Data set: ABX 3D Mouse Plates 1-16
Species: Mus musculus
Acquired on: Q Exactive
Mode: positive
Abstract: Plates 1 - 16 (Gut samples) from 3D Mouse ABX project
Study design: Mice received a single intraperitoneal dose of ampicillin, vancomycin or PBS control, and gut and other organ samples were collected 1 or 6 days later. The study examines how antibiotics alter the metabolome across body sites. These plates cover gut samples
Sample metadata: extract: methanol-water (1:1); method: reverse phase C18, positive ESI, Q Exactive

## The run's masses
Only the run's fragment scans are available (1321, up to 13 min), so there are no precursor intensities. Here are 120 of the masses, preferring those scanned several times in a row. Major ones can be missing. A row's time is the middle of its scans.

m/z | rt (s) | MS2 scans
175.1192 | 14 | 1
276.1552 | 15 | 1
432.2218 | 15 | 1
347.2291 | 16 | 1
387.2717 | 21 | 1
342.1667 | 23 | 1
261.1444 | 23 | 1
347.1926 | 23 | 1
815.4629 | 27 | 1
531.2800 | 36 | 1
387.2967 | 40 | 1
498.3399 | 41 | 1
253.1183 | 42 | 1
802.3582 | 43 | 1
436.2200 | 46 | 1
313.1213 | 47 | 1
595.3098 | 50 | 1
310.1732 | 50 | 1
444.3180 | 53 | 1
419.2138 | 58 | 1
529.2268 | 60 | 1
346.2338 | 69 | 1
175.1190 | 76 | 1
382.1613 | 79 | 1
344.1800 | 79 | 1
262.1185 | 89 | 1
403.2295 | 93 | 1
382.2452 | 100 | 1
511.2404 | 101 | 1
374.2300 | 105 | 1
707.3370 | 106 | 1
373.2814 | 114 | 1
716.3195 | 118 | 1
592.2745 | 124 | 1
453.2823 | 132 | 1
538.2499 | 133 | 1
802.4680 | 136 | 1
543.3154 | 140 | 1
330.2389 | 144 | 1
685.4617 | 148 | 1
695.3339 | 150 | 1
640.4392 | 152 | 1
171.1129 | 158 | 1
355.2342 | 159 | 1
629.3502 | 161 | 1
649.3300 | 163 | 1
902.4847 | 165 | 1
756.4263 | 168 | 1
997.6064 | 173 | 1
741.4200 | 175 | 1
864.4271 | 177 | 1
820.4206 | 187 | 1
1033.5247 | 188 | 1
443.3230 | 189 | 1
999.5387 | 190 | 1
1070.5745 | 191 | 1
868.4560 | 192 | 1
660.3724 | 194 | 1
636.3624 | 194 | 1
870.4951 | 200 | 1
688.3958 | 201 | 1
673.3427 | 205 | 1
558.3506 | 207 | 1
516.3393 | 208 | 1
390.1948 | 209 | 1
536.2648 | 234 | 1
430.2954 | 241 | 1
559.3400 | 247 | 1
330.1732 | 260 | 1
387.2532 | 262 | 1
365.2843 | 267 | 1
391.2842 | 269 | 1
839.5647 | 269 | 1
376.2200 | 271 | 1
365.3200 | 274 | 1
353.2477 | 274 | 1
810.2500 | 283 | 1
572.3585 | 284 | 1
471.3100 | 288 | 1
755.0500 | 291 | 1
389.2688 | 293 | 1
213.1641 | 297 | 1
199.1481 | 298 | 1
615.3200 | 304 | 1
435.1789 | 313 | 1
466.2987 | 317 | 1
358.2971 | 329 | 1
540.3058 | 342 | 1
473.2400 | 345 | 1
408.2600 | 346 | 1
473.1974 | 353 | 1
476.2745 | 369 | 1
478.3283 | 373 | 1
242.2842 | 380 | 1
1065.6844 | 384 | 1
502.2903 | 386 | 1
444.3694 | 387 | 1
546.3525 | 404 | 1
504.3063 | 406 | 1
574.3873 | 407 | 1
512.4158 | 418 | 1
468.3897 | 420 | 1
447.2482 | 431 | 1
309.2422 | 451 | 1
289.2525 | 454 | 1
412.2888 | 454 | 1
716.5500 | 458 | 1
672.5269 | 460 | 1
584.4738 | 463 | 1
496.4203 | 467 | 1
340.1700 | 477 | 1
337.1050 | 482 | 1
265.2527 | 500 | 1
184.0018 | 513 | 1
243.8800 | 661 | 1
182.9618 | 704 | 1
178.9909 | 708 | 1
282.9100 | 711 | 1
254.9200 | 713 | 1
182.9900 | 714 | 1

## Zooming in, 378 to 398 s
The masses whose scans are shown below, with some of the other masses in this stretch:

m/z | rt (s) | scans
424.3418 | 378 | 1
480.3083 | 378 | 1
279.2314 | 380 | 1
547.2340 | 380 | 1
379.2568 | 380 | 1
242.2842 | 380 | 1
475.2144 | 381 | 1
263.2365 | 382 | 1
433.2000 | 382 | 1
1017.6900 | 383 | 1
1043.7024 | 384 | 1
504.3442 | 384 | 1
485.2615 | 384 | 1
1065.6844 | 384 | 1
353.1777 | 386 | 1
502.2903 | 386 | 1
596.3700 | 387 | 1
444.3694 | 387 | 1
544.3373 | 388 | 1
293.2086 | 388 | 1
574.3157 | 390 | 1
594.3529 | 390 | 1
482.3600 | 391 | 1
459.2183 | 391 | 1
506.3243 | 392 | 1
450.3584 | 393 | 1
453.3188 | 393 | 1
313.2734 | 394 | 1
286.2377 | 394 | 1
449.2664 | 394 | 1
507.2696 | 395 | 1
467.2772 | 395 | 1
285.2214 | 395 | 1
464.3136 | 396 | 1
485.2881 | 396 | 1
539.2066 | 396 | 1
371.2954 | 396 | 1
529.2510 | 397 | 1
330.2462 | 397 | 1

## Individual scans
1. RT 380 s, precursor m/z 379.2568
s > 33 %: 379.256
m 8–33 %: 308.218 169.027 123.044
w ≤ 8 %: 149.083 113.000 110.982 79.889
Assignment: Tentative composition C19H36N2NaO4+. A better scan would help confirm this. (p = 0.70).
Peak formulas, by exact mass: m/z 123.044 C7H7O2+; m/z 379.256 C19H36N2NaO4+ (precursor)

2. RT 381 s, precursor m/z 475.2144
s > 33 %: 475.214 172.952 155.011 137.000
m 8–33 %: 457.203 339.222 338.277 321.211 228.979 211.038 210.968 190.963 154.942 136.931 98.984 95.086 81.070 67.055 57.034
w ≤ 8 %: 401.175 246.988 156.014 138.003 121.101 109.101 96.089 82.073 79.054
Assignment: Fragments with one fitting formula: 121.101 C9H13+, 109.101 C8H13+, 95.086 C7H11+, 81.070 C6H9+, 79.054 C6H7+, 67.055 C5H7+, 57.034 C3H5O+. No formula scored well. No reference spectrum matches.

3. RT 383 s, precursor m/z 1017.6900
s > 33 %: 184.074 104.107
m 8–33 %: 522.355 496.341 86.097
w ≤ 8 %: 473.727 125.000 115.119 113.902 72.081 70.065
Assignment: Fragments with one fitting formula: 104.107 C5H14NO+, 86.097 C5H12N+. No formula scored well. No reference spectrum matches.

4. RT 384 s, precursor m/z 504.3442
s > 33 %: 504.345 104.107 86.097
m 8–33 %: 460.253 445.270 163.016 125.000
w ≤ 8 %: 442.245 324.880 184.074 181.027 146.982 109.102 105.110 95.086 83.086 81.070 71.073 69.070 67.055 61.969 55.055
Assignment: Tentative composition C26H51NO6P+. (p = 0.84).
Peak formulas, by exact mass: m/z 86.097 C5H12N+; m/z 104.107 C5H14NO+; m/z 125.000 C2H6O4P+; m/z 163.016 C5H8O4P+; m/z 184.074 C5H15NO4P+; m/z 504.345 C26H51NO6P+ (precursor)

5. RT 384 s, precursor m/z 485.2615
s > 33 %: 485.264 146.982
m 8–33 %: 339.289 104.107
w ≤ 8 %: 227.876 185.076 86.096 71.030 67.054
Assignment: Fragments with one fitting formula: 104.107 C5H14NO+, 86.096 C5H12N+, 67.054 C5H7+. No formula scored well. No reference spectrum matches.

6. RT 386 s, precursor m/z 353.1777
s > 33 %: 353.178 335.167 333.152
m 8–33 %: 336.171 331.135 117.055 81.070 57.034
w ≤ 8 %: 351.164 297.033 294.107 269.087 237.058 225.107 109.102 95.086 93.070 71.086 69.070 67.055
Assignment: Mass differences fit H2O to 335.167. Candidate ion formulas, none certain: C19H29O4S+ 0.85. The first would be C19H28O4S as [M+H]+. Under C19H29O4S+: fragment formulas: 335.167 C19H27O3S+, 237.058 C12H13O3S+, 117.055 C5H9O3+, 109.102 C8H13+, 95.086 C7H11+, 93.070 C7H9+, 81.070 C6H9+, 69.070 C5H9+, 67.055 C5H7+, 57.034 C3H5O+. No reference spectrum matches.

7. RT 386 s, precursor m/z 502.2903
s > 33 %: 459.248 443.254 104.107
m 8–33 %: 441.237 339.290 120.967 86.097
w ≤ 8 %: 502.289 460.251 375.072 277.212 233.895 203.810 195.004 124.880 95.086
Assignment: Probably LPE 18:1, C23H46NO7P, as [M+Na]+. (p = 0.87).
Peak formulas, by exact mass: m/z 86.097 C5H12N+; m/z 95.086 C7H11+; m/z 104.107 C5H14NO+; m/z 195.004 C3H9NaO6P+; m/z 339.290 C21H39O3+; m/z 441.237 C21H39NaO6P+ loss of C2H7NO; m/z 443.254 C21H41NaO6P+ loss of C2H5NO; m/z 459.248 C21H41NaO7P+ loss of C2H5N; m/z 502.289 C23H46NNaO7P+ (precursor)

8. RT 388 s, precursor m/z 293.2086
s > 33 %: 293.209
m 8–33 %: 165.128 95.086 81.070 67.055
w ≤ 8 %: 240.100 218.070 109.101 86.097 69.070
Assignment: Fragments with one fitting formula: 109.101 C8H13+, 95.086 C7H11+, 86.097 C5H12N+, 81.070 C6H9+, 69.070 C5H9+, 67.055 C5H7+. No formula scored well. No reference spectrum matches.

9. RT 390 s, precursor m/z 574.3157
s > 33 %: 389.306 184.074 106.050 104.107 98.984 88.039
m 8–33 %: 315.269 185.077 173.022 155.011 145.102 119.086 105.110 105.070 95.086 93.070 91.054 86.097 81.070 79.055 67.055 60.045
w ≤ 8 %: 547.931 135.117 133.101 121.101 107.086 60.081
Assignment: Probably LPS 22:4, C28H48NO9P, as [M+H]+. (p = 0.72).
Peak formulas, by exact mass: m/z 60.045 C2H6NO+; m/z 60.081 C3H10N+; m/z 67.055 C5H7+; m/z 79.055 C6H7+; m/z 81.070 C6H9+; m/z 86.097 C5H12N+; m/z 88.039 C3H6NO2+; m/z 91.054 C7H7+; m/z 93.070 C7H9+; m/z 95.086 C7H11+; m/z 98.984 H4O4P+; m/z 104.107 C5H14NO+; m/z 105.070 C8H9+; m/z 106.050 C3H8NO3+; m/z 107.086 C8H11+; m/z 119.086 C9H11+; m/z 121.101 C9H13+; m/z 133.101 C10H13+; m/z 135.117 C10H15+; m/z 145.102 C11H13+; m/z 155.011 C3H8O5P+; m/z 173.022 C3H10O6P+; m/z 184.074 C5H15NO4P+; m/z 315.269 C22H35O+; m/z 389.306 C25H41O3+

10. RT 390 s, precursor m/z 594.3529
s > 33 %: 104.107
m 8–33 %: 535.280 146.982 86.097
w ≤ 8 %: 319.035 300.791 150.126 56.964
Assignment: A weak lead: LPC 22:4, C30H54NO7P, [M+Na]+. (p = 0.62).
Peak formulas, by exact mass: m/z 86.097 C5H12N+; m/z 104.107 C5H14NO+; m/z 146.982 C2H5NaO4P+; m/z 535.280 C27H45NaO7P+ loss of C3H9N

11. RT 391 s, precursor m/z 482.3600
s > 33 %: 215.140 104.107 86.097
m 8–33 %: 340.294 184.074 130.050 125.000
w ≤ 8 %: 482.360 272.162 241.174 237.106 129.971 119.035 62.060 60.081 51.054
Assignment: A weak lead: LPC O-16:0, C24H52NO6P, [M+H]+. (p = 0.64).
Peak formulas, by exact mass: m/z 62.060 C2H8NO+; m/z 86.097 C5H12N+; m/z 104.107 C5H14NO+; m/z 125.000 C2H6O4P+; m/z 130.050 C5H8NO3+; m/z 184.074 C5H15NO4P+; m/z 272.162 C10H27NO5P+; m/z 482.360 C24H53NO6P+ (precursor)

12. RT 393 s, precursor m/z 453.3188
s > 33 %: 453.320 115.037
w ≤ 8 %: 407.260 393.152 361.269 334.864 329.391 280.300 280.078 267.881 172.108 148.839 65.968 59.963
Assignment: C24H46NaO6+; most likely C24H46O6 as [M+Na]+. No structure assigned. A better scan would help confirm this. (p = 0.92).
Peak formulas, by exact mass: m/z 115.037 C3H8NaO3+; m/z 453.320 C24H46NaO6+ (precursor)

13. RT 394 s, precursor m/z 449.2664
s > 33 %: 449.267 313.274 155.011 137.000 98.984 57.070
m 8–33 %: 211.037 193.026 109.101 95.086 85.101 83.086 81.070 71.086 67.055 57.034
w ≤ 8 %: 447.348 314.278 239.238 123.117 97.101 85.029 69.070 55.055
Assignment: C22H42O7P+; most likely C22H41O7P as [M+H]+. No structure assigned. This ion alone may not settle the call. (p = 0.76).
Peak formulas, by exact mass: m/z 57.034 C3H5O+; m/z 57.070 C4H9+; m/z 67.055 C5H7+; m/z 69.070 C5H9+; m/z 71.086 C5H11+; m/z 81.070 C6H9+; m/z 83.086 C6H11+; m/z 85.101 C6H13+; m/z 95.086 C7H11+; m/z 97.101 C7H13+; m/z 98.984 H4O4P+; m/z 109.101 C8H13+; m/z 123.117 C9H15+; m/z 137.000 C3H6O4P+; m/z 155.011 C3H8O5P+; m/z 193.026 C6H10O5P+; m/z 211.037 C6H12O6P+; m/z 313.274 C19H37O3+; m/z 449.267 C22H42O7P+ (precursor)

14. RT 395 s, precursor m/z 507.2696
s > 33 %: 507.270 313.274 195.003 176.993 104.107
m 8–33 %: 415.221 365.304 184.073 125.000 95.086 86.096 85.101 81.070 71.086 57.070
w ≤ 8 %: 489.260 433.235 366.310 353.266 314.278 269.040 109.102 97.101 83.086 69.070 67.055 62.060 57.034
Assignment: Probably LPG 16:0, C22H45O9P, as [M+Na]+. (p = 0.74).
Peak formulas, by exact mass: m/z 57.070 C4H9+; m/z 67.055 C5H7+; m/z 69.070 C5H9+; m/z 71.086 C5H11+; m/z 81.070 C6H9+; m/z 83.086 C6H11+; m/z 85.101 C6H13+; m/z 95.086 C7H11+; m/z 109.102 C8H13+; m/z 176.993 C3H7NaO5P+; m/z 195.003 C3H9NaO6P+; m/z 269.040 C6H15NaO8P+; m/z 313.274 C19H37O3+; m/z 353.266 C19H38NaO4+; m/z 365.304 C21H42NaO3+; m/z 489.260 C22H43NaO8P+ loss of H2O; m/z 507.270 C22H45NaO9P+ (precursor)

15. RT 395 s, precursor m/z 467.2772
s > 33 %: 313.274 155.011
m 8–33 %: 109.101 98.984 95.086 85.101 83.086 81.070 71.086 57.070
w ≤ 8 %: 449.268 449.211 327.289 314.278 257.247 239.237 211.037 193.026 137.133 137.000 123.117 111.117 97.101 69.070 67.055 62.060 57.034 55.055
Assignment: Tentative composition C22H44O8P+. (p = 0.68).
Peak formulas, by exact mass: m/z 57.034 C3H5O+; m/z 57.070 C4H9+; m/z 67.055 C5H7+; m/z 69.070 C5H9+; m/z 71.086 C5H11+; m/z 81.070 C6H9+; m/z 83.086 C6H11+; m/z 85.101 C6H13+; m/z 95.086 C7H11+; m/z 97.101 C7H13+; m/z 98.984 H4O4P+; m/z 109.101 C8H13+; m/z 123.117 C9H15+; m/z 137.000 C3H6O4P+; m/z 155.011 C3H8O5P+; m/z 239.237 C16H31O+; m/z 313.274 C19H37O3+; m/z 449.268 C22H42O7P+ loss of H2O

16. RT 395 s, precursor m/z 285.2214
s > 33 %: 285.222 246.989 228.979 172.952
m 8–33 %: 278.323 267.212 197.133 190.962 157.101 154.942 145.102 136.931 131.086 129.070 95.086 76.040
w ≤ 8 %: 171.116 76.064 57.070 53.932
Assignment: The ion is C20H29O+. A better scan would help confirm this. Much of the strong signal is not assigned to this ion.

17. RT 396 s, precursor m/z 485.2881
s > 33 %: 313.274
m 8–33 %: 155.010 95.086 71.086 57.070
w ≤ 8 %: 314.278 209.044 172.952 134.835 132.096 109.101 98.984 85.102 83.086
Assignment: Elutes with scan 14, and the two masses fit one molecule, C22H45O9P, as [M+Na]+ there and [M+H]+ here. A weak lead: LPG 16:0, C22H45O9P, [M+H]+. (p = 0.66).
Peak formulas, by exact mass: m/z 57.070 C4H9+; m/z 71.086 C5H11+; m/z 83.086 C6H11+; m/z 95.086 C7H11+; m/z 155.010 C3H8O5P+; m/z 313.274 C19H37O3+

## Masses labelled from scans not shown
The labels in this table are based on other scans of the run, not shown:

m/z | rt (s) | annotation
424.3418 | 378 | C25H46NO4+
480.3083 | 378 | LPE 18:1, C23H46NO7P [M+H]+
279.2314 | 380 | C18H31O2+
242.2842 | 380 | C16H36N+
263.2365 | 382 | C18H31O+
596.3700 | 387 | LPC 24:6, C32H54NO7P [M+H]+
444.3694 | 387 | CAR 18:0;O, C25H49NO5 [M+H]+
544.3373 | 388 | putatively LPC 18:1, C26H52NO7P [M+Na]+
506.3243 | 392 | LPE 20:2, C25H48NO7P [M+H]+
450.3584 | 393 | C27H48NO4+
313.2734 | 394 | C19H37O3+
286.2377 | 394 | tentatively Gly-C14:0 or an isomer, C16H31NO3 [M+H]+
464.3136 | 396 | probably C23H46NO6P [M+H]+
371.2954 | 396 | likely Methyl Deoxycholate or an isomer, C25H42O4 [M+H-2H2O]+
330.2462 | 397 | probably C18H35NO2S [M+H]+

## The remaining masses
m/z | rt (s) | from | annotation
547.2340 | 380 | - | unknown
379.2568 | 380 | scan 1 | tentatively C19H36N2NaO4+
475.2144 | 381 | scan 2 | unknown
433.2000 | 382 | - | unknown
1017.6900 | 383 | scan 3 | unknown
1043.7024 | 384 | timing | probably [2M+H]+ of the molecule that gives 544.3373 (putatively LPC 18:1)
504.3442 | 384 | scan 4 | tentatively C26H51NO6P+
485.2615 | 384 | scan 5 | unknown
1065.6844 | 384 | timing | probably [2M+Na]+ of the molecule that gives 544.3373 (putatively LPC 18:1)
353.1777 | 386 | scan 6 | unknown
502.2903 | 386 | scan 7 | likely LPE 18:1, C23H46NO7P [M+Na]+
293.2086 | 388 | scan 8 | unknown
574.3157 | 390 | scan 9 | likely LPS 22:4, C28H48NO9P [M+H]+
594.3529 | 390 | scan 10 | tentatively LPC 22:4, C30H54NO7P [M+Na]+
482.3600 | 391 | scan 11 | tentatively LPC O-16:0, C24H52NO6P [M+H]+
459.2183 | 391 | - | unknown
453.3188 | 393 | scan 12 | probably C24H46O6 [M+Na]+
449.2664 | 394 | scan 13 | probably C22H41O7P [M+H]+
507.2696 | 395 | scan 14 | likely LPG 16:0, C22H45O9P [M+Na]+
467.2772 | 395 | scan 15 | tentatively C22H44O8P+
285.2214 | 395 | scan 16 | probably C20H29O+ (the spectrum may be mixed)
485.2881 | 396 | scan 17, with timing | probably [M+H]+ of the molecule that gives 507.2696 (likely LPG 16:0)
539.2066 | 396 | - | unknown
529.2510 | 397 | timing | probably [M+2Na-H]+ of the molecule that gives 507.2696 (likely LPG 16:0)

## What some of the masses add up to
- At 388 s, 3 masses probably come from one molecule, putatively LPC 18:1 (C26H52NO7P): 544.3373 [M+Na]+, 1043.7024 [2M+H]+ and 1065.6844 [2M+Na]+.
- At 395 s, 3 masses probably come from one molecule, likely LPG 16:0 (C22H45O9P): 507.2696 [M+Na]+, 485.2881 [M+H]+ and 529.2510 [M+2Na-H]+.